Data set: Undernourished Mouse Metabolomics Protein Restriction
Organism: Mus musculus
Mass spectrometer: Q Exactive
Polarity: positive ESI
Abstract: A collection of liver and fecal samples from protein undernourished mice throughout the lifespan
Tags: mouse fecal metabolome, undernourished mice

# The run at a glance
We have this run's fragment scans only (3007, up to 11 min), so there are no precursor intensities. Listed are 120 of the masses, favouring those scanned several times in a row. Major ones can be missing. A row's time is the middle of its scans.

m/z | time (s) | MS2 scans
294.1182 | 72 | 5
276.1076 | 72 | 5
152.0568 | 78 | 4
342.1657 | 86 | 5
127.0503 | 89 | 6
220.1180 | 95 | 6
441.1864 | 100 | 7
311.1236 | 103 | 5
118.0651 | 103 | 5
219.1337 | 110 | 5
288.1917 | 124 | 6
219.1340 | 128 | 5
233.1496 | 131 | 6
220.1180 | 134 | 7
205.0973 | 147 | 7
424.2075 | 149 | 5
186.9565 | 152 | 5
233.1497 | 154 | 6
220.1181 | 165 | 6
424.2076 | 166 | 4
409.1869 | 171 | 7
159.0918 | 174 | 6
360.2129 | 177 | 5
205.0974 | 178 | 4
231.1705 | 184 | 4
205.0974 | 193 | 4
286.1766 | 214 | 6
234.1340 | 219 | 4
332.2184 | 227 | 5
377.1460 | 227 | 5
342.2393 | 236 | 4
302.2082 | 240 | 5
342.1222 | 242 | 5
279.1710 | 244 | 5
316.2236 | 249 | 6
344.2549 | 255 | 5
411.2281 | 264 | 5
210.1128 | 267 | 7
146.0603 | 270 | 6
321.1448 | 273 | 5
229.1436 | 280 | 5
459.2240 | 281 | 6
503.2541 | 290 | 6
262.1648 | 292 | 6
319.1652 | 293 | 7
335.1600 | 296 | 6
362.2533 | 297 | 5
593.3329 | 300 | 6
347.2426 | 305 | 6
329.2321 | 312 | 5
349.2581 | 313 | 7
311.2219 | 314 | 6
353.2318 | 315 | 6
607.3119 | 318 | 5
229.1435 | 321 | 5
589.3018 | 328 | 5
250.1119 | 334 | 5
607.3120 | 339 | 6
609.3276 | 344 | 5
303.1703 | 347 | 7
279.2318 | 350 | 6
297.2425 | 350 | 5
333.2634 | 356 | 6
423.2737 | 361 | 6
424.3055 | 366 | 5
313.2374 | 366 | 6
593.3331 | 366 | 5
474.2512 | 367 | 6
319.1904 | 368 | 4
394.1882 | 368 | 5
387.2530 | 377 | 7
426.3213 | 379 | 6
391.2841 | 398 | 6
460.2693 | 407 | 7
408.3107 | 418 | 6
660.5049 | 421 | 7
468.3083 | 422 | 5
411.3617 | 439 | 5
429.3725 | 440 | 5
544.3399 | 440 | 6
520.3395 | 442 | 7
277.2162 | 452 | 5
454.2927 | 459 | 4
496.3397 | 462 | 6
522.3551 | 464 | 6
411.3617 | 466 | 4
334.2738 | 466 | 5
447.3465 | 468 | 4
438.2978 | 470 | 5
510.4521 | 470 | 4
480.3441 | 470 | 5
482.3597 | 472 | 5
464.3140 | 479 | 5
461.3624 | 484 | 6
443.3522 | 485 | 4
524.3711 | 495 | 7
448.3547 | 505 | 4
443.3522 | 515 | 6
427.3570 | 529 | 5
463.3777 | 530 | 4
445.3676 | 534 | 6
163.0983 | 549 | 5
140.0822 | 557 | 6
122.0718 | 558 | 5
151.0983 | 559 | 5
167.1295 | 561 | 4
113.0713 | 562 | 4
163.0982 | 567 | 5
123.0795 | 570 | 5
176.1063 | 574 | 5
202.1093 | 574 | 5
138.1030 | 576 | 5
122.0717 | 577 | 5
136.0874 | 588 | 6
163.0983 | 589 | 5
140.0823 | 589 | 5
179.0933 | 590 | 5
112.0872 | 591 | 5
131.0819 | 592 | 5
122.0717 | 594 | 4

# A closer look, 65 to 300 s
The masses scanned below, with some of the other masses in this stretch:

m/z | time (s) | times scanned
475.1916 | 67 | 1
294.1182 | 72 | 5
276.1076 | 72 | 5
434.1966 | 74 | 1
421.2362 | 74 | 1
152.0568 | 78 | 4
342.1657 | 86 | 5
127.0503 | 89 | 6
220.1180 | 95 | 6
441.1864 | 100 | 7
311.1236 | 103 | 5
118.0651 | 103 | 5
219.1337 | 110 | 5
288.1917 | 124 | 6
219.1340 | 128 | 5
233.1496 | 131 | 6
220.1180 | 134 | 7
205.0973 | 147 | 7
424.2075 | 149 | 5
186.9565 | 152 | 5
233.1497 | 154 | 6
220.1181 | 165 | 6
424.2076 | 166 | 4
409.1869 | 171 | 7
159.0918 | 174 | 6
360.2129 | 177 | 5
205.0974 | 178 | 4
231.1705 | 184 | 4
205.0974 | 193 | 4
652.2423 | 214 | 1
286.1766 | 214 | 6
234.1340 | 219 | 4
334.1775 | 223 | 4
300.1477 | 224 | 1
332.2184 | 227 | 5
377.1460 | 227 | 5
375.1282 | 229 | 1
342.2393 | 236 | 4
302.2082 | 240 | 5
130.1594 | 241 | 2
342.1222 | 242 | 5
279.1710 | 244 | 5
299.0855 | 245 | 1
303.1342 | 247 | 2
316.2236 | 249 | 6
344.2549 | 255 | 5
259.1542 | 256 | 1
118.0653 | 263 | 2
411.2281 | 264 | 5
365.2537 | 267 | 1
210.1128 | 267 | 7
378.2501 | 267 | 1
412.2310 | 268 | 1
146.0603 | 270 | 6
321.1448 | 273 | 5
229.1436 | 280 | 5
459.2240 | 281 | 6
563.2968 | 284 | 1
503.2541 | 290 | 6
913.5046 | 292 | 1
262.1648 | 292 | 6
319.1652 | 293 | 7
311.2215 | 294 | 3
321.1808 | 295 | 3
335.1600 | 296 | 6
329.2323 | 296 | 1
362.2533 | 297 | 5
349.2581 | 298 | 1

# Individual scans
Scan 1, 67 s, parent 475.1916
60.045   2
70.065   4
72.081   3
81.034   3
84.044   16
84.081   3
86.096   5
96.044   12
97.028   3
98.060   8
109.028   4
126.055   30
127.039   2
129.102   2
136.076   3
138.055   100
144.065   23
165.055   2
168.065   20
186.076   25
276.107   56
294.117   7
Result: Formula candidates: C20H31N2O11+, score 0.69. If C20H31N2O11+: fragments: 294.117 C11H20NO8+, 276.107 C11H18NO7+, 186.076 C8H12NO4+, 168.065 C8H10NO3+, 144.065 C6H10NO3+, 138.055 C7H8NO2+, 126.055 C6H8NO2+, 98.060 C5H8NO+, 96.044 C5H6NO+, 86.096 C5H12N+, 84.044 C4H6NO+, 70.065 C4H8N+.

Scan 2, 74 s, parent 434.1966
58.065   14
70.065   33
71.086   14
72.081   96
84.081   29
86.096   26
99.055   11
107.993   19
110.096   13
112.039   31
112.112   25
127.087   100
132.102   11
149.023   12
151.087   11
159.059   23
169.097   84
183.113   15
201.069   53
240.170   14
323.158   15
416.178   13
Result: Small ions: 169.097 C8H13N2O2+, 151.087 C8H11N2O+, 132.102 C6H14NO2+, 127.087 C6H11N2O+, 112.112 C7H14N+, 112.039 C5H6NO2+, 110.096 C7H12N+, 99.055 C4H7N2O+, 86.096 C5H12N+, 84.081 C5H10N+, 72.081 C4H10N+, 71.086 C5H11+, 70.065 C4H8N+, 58.065 C3H8N+. Often a marker: 86.096 (leucine or isoleucine immonium), 84.081 (lysine or pipecolate immonium), 70.065 (proline immonium); isomers are possible. Formula candidates: C18H32N3O7S+, score 0.15.

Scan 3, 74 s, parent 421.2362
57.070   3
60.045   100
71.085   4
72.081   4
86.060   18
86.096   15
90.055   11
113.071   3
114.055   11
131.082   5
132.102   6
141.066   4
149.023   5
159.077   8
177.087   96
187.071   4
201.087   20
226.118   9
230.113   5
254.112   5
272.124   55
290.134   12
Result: Small ions: 159.077 C6H11N2O3+, 132.102 C6H14NO2+, 131.082 C5H11N2O2+, 114.055 C5H8NO2+, 90.055 C3H8NO2+, 86.096 C5H12N+, 86.060 C4H8NO+, 60.045 C2H6NO+. Often a marker: 86.096 (leucine or isoleucine immonium); isomers are possible. Formula candidates: C19H37N2O6S+, score 0.15.

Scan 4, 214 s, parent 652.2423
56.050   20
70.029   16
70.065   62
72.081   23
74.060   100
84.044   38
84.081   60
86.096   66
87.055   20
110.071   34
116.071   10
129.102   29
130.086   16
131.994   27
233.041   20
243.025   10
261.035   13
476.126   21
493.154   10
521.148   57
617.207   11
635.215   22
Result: Neutral losses: NH3 to 635.215, H2O + NH3 to 617.207. Small ions: 130.086 C6H12NO2+, 129.102 C6H13N2O+, 116.071 C5H10NO2+, 110.071 C5H8N3+, 87.055 C3H7N2O+, 86.096 C5H12N+, 84.081 C5H10N+, 84.044 C4H6NO+, 74.060 C3H8NO+, 72.081 C4H10N+, 70.065 C4H8N+, 70.029 C3H4NO+, 56.050 C3H6N+. Often a marker: 110.071 (histidine immonium), 86.096 (leucine or isoleucine immonium), 84.081 (lysine or pipecolate immonium); isomers are possible. Formula candidates: C34H39ClN3O8+, score 0.11.

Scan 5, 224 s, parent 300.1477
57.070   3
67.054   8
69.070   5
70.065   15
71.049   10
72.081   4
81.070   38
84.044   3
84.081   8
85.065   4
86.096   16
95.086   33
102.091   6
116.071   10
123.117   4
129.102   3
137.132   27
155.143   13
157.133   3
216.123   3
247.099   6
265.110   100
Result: Best ion formula, uncertain: C11H26NO6S+. A better scan would help confirm this. (p = 0.72).
Assigned peaks: 265.110 = C11H21O5S+ (loss of H2O + NH3); 247.099 = C11H19O4S+ (loss of 2 H2O + NH3); 155.143 = C10H19O+; 137.132 = C10H17+; 123.117 = C9H15+; 95.086 = C7H11+; 81.070 = C6H9+; 71.049 = C4H7O+; 69.070 = C5H9+; 67.054 = C5H7+

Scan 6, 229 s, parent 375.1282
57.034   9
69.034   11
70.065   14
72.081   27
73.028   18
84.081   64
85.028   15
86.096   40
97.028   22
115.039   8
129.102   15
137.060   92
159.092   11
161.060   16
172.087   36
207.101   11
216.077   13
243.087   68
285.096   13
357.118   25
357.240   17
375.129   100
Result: [M+H]+ of C17H18N4O6; a weak lead is Vitamin B2 aldehyde, Cc1cc2nc3c(=O)[nH]c(=O)nc-3n(CC(O)C(O)C(O)C=O)c2cc1C or something close to it. (p = 0.51). Likely class: Pteridines and derivatives.
Assigned peaks: 375.129 = precursor; 357.118 = C17H17N4O5+ (loss of H2O); 285.096 = C11H15N3O6+•; 243.087 = C12H11N4O2+; 216.077 = C11H10N3O2+; 207.101 = C12H15O3+; 172.087 = C10H10N3+; 161.060 = C10H9O2+; 159.092 = C10H11N2+; 137.060 = C8H9O2+; 129.102 = C6H13N2O+; 115.039 = C5H7O3+; 97.028 = C5H5O2+; 86.096 = C5H12N+; 85.028 = C4H5O2+; 84.081 = C5H10N+; 73.028 = C3H5O2+; 72.081 = C4H10N+; 70.065 = C4H8N+; 69.034 = C4H5O+; 57.034 = C3H5O+
Chance of each structure for C17H18N4O6 [M+H]+: Vitamin B2 aldehyde, Cc1cc2nc3c(=O)[nH]c(=O)nc-3n(CC(O)C(O)C(O)C=O)c2cc1C, p=0.41; Cc1cc2nc3c(=O)[nH]c(=O)nc-3n(CC3OC(O)C(O)C3O)c2cc1C, p=0.14; Cc1cc2nc3c(=O)[nH]c(=O)nc-3n(C3OCC(O)C(O)C3O)c2cc1C, p=0.04; not listed, p=0.41

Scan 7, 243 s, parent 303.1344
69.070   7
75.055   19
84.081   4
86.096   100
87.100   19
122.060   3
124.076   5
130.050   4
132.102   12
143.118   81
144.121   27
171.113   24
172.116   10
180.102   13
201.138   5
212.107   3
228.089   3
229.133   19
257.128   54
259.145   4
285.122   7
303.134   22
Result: Likely formula C16H18N2O4 ([M+H]+, ion C16H19N2O4+). (p = 0.78).
Assigned peaks: 303.134 = precursor; 285.122 = C16H17N2O3+ (loss of H2O); 257.128 = C15H17N2O2+ (loss of CH2O2); 229.133 = C14H17N2O+ (loss of C2H2O3); 201.138 = C13H17N2+; 180.102 = C10H14NO2+; 171.113 = C8H15N2O2+; 132.102 = C6H14NO2+; 130.050 = C5H8NO3+; 124.076 = C7H10NO+; 86.096 = C5H12N+; 75.055 = C2H7N2O+; 69.070 = C5H9+

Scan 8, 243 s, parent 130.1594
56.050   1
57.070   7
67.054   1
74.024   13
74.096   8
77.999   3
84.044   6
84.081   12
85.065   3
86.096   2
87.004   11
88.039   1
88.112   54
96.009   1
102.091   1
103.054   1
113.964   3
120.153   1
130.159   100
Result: The ion is C8H20N+. (p = 1.00). Likely class: Organonitrogen compounds.
Assigned peaks: 130.159 = precursor; 88.112 = C5H14N+ (loss of C3H6); 74.096 = C4H12N+ (loss of C4H8); 57.070 = C4H9+ (loss of C4H11N)

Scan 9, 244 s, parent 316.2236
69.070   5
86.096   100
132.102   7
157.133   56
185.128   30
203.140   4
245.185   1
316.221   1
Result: Likely formula C15H29N3O4 ([M+H]+, ion C15H30N3O4+). (p = 0.99).
Assigned peaks: 316.221 = precursor; 185.128 = C9H17N2O2+; 157.133 = C8H17N2O+; 132.102 = C6H14NO2+; 86.096 = C5H12N+; 69.070 = C5H9+
Chance of each structure for C15H29N3O4 [M+H]+: Ala-Ile-Ile, CCC(C)C(NC(=O)C(NC(=O)C(C)N)C(C)CC)C(=O)O, p=0.08; Ala-Ile-Leu, CCC(C)C(NC(=O)C(C)N)C(=O)NC(CC(C)C)C(=O)O, p=0.06; Ala-Leu-Ile, CCC(C)C(NC(=O)C(CC(C)C)NC(=O)C(C)N)C(=O)O, p=0.05; Ala-Leu-Leu, CC(C)CC(NC(=O)C(CC(C)C)NC(=O)C(C)N)C(=O)O, p=0.03; not listed, p=0.78

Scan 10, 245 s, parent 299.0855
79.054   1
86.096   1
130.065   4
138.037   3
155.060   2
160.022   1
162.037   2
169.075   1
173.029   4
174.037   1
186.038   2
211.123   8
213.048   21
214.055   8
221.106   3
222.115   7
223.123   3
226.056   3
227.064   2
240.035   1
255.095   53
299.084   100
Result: Best ion formula, uncertain: C16H15N2O2S+. (p = 0.72).
Assigned peaks: 299.084 = precursor; 255.095 = C15H15N2S+ (loss of CO2); 227.064 = C13H11N2S+ (loss of C3H4O2); 223.123 = C15H15N2+ (loss of CO2S); 222.115 = C15H14N2+•; 214.055 = C12H10N2S+•; 213.048 = C12H9N2S+ (loss of C4H6O2); 211.123 = C14H15N2+ (loss of C2O2S); 138.037 = C7H8NS+; 130.065 = C9H8N+

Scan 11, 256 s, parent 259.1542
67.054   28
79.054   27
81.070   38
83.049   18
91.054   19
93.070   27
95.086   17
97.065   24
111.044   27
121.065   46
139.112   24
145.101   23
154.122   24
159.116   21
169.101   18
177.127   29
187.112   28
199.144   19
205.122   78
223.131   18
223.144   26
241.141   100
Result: Likely formula C13H22O5 ([M+H]+, ion C13H23O5+). (p = 0.96).
Assigned peaks: 205.122 = C13H17O2+ (loss of 3 H2O); 187.112 = C13H15O+; 177.127 = C12H17O+; 169.101 = C13H13+; 159.116 = C12H15+; 145.101 = C11H13+; 139.112 = C9H15O+; 121.065 = C8H9O+; 111.044 = C6H7O2+; 97.065 = C6H9O+; 95.086 = C7H11+; 93.070 = C7H9+; 91.054 = C7H7+; 83.049 = C5H7O+; 81.070 = C6H9+; 79.054 = C6H7+; 67.054 = C5H7+
Chance of each structure for C13H22O5 [M+H]+: O=C(O)CCCCCCCCC(=O)CCC(=O)O (in silico), p=0.12; 7-oxotridecanedioic acid, O=C(O)CCCCCC(=O)CCCCCC(=O)O, p=0.04; not listed, p=0.84

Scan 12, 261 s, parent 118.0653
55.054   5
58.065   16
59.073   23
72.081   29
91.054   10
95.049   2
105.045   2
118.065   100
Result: The ion is C8H8N+.

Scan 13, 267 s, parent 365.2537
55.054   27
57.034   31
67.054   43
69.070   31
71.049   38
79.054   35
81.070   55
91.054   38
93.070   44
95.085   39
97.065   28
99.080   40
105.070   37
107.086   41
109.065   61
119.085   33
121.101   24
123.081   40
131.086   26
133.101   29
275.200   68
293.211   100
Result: Likely formula C18H36O7 ([M+H]+, ion C18H37O7+). (p = 0.74).
Assigned peaks: 293.211 = C18H29O3+; 275.200 = C18H27O2+; 133.101 = C10H13+; 131.086 = C10H11+; 123.081 = C8H11O+; 121.101 = C9H13+; 119.085 = C9H11+; 109.065 = C7H9O+; 107.086 = C8H11+; 105.070 = C8H9+; 99.080 = C6H11O+; 97.065 = C6H9O+; 95.085 = C7H11+; 93.070 = C7H9+; 91.054 = C7H7+; 81.070 = C6H9+; 79.054 = C6H7+; 71.049 = C4H7O+; 69.070 = C5H9+; 67.054 = C5H7+; 57.034 = C3H5O+; 55.054 = C4H7+

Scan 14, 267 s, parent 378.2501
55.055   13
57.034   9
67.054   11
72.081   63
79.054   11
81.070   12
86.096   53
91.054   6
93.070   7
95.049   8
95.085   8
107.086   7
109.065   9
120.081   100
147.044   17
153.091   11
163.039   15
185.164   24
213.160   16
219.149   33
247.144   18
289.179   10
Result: Small ions: 120.081 C8H10N+, 109.065 C7H9O+, 107.086 C8H11+, 95.085 C7H11+, 95.049 C6H7O+, 93.070 C7H9+, 91.054 C7H7+, 86.096 C5H12N+, 81.070 C6H9+, 79.054 C6H7+, 72.081 C4H10N+, 67.054 C5H7+, 57.034 C3H5O+, 55.055 C4H7+. Often a marker: 120.081 (phenylalanine immonium), 86.096 (leucine or isoleucine immonium); isomers are possible.

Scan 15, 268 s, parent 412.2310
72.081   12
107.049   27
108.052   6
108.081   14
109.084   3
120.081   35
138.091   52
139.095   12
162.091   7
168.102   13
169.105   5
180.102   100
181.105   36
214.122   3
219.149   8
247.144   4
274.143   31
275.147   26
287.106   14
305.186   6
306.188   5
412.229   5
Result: Likely formula C24H30N2O4 ([M+H]+, ion C24H31N2O4+). What was isolated is the M+1 isotope of that ion. (p = 0.81)

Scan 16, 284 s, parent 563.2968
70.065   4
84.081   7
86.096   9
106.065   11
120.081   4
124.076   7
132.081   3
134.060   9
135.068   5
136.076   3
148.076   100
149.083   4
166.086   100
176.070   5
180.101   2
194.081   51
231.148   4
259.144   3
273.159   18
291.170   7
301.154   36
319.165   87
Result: Small ions: 124.076 C7H10NO+, 106.065 C7H8N+, 86.096 C5H12N+, 84.081 C5H10N+. Formula candidates: C29H43N2O9+, score 0.44.

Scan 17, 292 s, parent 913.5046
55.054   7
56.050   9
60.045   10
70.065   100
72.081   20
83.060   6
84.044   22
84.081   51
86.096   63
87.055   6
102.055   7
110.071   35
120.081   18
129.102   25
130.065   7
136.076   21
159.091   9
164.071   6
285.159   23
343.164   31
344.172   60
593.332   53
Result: Small ions: 159.091 C10H11N2+, 136.076 C8H10NO+, 130.065 C9H8N+, 129.102 C6H13N2O+, 120.081 C8H10N+, 110.071 C5H8N3+, 102.055 C4H8NO2+, 87.055 C3H7N2O+, 86.096 C5H12N+, 84.081 C5H10N+, 84.044 C4H6NO+, 83.060 C4H7N2+, 72.081 C4H10N+, 70.065 C4H8N+, 60.045 C2H6NO+, 56.050 C3H6N+, 55.054 C4H7+. Often a marker: 136.076 (tyrosine immonium), 120.081 (phenylalanine immonium), 110.071 (histidine immonium); isomers are possible.

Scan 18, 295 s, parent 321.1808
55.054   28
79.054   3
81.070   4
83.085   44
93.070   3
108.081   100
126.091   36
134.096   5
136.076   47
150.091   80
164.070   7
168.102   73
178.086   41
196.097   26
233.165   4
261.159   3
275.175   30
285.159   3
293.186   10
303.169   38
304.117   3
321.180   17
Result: Likely formula C17H24N2O4 ([M+H]+, ion C17H25N2O4+). (p = 0.90).
Assigned peaks: 321.180 = precursor; 303.169 = C17H23N2O3+ (loss of H2O); 293.186 = C16H25N2O3+ (loss of CO); 275.175 = C16H23N2O2+ (loss of CH2O2); 196.097 = C10H14NO3+; 178.086 = C10H12NO2+; 168.102 = C9H14NO2+; 164.070 = C9H10NO2+; 150.091 = C9H12NO+; 136.076 = C8H10NO+; 134.096 = C9H12N+; 126.091 = C7H12NO+; 108.081 = C7H10N+; 83.085 = C6H11+; 55.054 = C4H7+

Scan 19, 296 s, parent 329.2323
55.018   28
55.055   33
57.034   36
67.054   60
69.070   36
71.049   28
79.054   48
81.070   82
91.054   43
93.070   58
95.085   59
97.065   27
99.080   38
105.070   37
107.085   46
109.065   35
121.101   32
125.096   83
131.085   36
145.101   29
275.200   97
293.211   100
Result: The ion is C18H33O5+. (p = 1.00).
Assigned peaks: 293.211 = C18H29O3+ (loss of 2 H2O); 275.200 = C18H27O2+ (loss of 3 H2O); 145.101 = C11H13+; 131.085 = C10H11+; 125.096 = C8H13O+; 121.101 = C9H13+; 109.065 = C7H9O+; 107.085 = C8H11+; 105.070 = C8H9+; 99.080 = C6H11O+; 97.065 = C6H9O+; 95.085 = C7H11+; 93.070 = C7H9+; 91.054 = C7H7+; 81.070 = C6H9+; 79.054 = C6H7+; 71.049 = C4H7O+; 69.070 = C5H9+; 67.054 = C5H7+; 57.034 = C3H5O+; 55.055 = C4H7+; 55.018 = C3H3O+

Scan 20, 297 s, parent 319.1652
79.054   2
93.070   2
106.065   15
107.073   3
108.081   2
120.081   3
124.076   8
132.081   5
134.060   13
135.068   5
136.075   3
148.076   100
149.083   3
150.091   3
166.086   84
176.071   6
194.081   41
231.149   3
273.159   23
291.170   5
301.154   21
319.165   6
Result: Likely formula C17H22N2O4 ([M+H]+, ion C17H23N2O4+). (p = 0.86).
Assigned peaks: 319.165 = precursor; 301.154 = C17H21N2O3+ (loss of H2O); 291.170 = C16H23N2O3+ (loss of CO); 273.159 = C16H21N2O2+ (loss of CH2O2); 194.081 = C10H12NO3+; 176.071 = C10H10NO2+; 166.086 = C9H12NO2+; 148.076 = C9H10NO+; 134.060 = C8H8NO+; 132.081 = C9H10N+; 124.076 = C7H10NO+; 106.065 = C7H8N+

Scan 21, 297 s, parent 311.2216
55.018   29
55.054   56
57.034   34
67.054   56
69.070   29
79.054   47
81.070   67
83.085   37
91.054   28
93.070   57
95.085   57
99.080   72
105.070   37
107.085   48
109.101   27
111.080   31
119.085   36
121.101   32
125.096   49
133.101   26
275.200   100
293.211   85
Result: The ion is C18H31O4+. (p = 1.00).
Assigned peaks: 293.211 = C18H29O3+ (loss of H2O); 275.200 = C18H27O2+ (loss of 2 H2O); 133.101 = C10H13+; 125.096 = C8H13O+; 121.101 = C9H13+; 119.085 = C9H11+; 111.080 = C7H11O+; 109.101 = C8H13+; 107.085 = C8H11+; 105.070 = C8H9+; 99.080 = C6H11O+; 95.085 = C7H11+; 93.070 = C7H9+; 91.054 = C7H7+; 83.085 = C6H11+; 81.070 = C6H9+; 79.054 = C6H7+; 69.070 = C5H9+; 67.054 = C5H7+; 57.034 = C3H5O+; 55.054 = C4H7+; 55.018 = C3H3O+

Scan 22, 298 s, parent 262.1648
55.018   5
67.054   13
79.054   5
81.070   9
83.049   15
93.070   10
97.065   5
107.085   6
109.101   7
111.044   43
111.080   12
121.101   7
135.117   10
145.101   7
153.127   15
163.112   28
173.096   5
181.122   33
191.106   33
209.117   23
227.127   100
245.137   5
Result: Level 3: C12H20O5 | [M+NH4]+ | 4-Oxododecanedioic acid or isomer | O=C(O)CCCCCCCC(=O)CCC(=O)O. Class: Organic acids and derivatives / Keto acids and derivatives.
Assigned peaks: 227.127 = C12H19O4+ (loss of H2O + NH3); 209.117 = C12H17O3+ (loss of 2 H2O + NH3); 191.106 = C12H15O2+; 181.122 = C11H17O2+; 173.096 = C12H13O+; 163.112 = C11H15O+; 153.127 = C10H17O+; 145.101 = C11H13+; 135.117 = C10H15+; 121.101 = C9H13+; 111.080 = C7H11O+; 111.044 = C6H7O2+; 109.101 = C8H13+; 107.085 = C8H11+; 97.065 = C6H9O+; 93.070 = C7H9+; 83.049 = C5H7O+; 79.054 = C6H7+

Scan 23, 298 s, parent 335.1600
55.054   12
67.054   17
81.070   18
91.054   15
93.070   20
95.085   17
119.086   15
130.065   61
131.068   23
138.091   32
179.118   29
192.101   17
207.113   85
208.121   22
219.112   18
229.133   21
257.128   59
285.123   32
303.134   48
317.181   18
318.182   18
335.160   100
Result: Likely formula C17H22N2O5 ([M+H]+, ion C17H23N2O5+). (p = 0.72).
Assigned peaks: 335.160 = precursor; 303.134 = C16H19N2O4+ (loss of CH4O); 285.123 = C16H17N2O3+; 257.128 = C15H17N2O2+ (loss of C2H6O3); 229.133 = C14H17N2O+; 219.112 = C12H15N2O2+; 208.121 = C11H16N2O2+•; 207.113 = C11H15N2O2+; 192.101 = C11H14NO2+; 179.118 = C10H15N2O+; 138.091 = C8H12NO+; 130.065 = C9H8N+; 119.086 = C9H11+; 95.085 = C7H11+; 93.070 = C7H9+; 91.054 = C7H7+; 81.070 = C6H9+; 67.054 = C5H7+; 55.054 = C4H7+

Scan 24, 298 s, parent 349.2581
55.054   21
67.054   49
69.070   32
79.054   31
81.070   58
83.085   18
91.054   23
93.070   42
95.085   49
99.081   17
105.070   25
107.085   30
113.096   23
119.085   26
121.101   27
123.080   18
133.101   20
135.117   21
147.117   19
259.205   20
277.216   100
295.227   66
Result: Likely formula C18H36O6 ([M+H]+, ion C18H37O6+). (p = 0.98). Likely class: Fatty Acyls.
Assigned peaks: 295.227 = C18H31O3+ (loss of 3 H2O); 277.216 = C18H29O2+; 259.205 = C18H27O+; 147.117 = C11H15+; 135.117 = C10H15+; 133.101 = C10H13+; 123.080 = C8H11O+; 121.101 = C9H13+; 119.085 = C9H11+; 113.096 = C7H13O+; 107.085 = C8H11+; 105.070 = C8H9+; 99.081 = C6H11O+; 95.085 = C7H11+; 93.070 = C7H9+; 91.054 = C7H7+; 83.085 = C6H11+; 81.070 = C6H9+; 79.054 = C6H7+; 69.070 = C5H9+; 67.054 = C5H7+; 55.054 = C4H7+
Chance of each structure for C18H36O6 [M+H]+: 9,10,12,13-Tetrahydroxyoctadecanoic acid, CCCCCC(O)C(O)CC(O)C(O)CCCCCCCC(=O)O, p=0.19; O=C(O)CCCCCCCC(O)CCC(O)C(O)CCCCCO (in silico), p=0.05; not listed, p=0.76

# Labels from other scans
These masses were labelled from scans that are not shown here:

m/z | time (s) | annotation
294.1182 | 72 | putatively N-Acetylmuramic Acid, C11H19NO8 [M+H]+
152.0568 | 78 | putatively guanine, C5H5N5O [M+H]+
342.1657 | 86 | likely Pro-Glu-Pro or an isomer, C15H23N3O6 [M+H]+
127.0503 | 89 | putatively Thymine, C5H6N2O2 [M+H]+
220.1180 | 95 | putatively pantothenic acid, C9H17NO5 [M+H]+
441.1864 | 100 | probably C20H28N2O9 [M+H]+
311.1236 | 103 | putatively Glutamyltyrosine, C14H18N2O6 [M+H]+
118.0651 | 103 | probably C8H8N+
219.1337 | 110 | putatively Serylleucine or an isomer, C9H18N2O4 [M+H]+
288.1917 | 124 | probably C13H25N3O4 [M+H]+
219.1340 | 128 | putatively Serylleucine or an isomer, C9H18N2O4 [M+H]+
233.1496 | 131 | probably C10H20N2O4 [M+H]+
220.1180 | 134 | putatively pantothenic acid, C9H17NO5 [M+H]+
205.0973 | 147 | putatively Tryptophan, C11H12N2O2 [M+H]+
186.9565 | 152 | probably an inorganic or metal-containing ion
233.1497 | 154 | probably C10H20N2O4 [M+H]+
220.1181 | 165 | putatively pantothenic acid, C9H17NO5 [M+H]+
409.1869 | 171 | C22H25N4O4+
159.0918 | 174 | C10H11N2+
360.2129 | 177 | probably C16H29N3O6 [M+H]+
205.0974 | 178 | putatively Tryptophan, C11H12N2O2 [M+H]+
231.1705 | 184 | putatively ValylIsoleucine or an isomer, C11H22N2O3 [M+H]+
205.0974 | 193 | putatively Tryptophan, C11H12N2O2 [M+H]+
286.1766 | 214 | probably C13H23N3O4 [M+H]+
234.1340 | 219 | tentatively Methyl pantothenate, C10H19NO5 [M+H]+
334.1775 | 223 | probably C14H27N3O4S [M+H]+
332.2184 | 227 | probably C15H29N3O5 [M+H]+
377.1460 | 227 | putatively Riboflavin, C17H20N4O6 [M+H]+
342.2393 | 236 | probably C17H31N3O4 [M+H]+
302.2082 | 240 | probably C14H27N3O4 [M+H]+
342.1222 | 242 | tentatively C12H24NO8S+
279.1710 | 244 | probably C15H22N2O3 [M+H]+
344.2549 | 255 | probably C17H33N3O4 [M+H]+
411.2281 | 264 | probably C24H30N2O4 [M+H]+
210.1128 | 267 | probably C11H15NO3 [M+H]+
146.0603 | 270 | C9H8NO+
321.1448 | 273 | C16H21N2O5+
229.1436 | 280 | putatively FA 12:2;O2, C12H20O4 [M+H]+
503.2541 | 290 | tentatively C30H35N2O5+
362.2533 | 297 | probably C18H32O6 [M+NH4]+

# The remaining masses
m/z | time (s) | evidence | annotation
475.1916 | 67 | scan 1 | unknown
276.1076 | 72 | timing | probably [M+H-H2O]+ of the molecule that gives 294.1182 (putatively N-Acetylmuramic Acid)
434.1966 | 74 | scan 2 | unknown
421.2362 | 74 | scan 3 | unknown
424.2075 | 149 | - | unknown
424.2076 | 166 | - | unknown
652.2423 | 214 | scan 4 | unknown
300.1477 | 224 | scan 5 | tentatively C11H26NO6S+
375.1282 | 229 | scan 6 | tentatively Vitamin B2 aldehyde or an isomer, C17H18N4O6 [M+H]+
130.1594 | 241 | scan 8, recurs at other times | C8H20N+ (perhaps background, or a peak's tail)
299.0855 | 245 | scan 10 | tentatively C16H15N2O2S+
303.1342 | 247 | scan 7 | probably C16H18N2O4 [M+H]+
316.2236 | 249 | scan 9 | probably C15H29N3O4 [M+H]+
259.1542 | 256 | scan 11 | probably C13H22O5 [M+H]+
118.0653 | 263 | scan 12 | probably C8H8N+
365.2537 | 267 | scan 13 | probably C18H36O7 [M+H]+
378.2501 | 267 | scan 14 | unknown
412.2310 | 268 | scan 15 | perhaps an isotope peak of C24H31N2O4+
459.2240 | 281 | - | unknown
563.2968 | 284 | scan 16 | unknown
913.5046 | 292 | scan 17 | unknown
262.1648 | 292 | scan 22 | tentatively 4-Oxododecanedioic acid or an isomer, C12H20O5 [M+NH4]+
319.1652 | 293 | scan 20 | probably C17H22N2O4 [M+H]+
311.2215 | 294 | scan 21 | C18H31O4+
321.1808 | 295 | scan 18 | probably C17H24N2O4 [M+H]+
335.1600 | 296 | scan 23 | probably C17H22N2O5 [M+H]+
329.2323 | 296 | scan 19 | C18H33O5+
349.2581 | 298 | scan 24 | probably C18H36O6 [M+H]+

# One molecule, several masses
- At 72 s, 2 masses probably come from one molecule, putatively N-Acetylmuramic Acid (C11H19NO8): 294.1182 [M+H]+ and 276.1076 [M+H-H2O]+.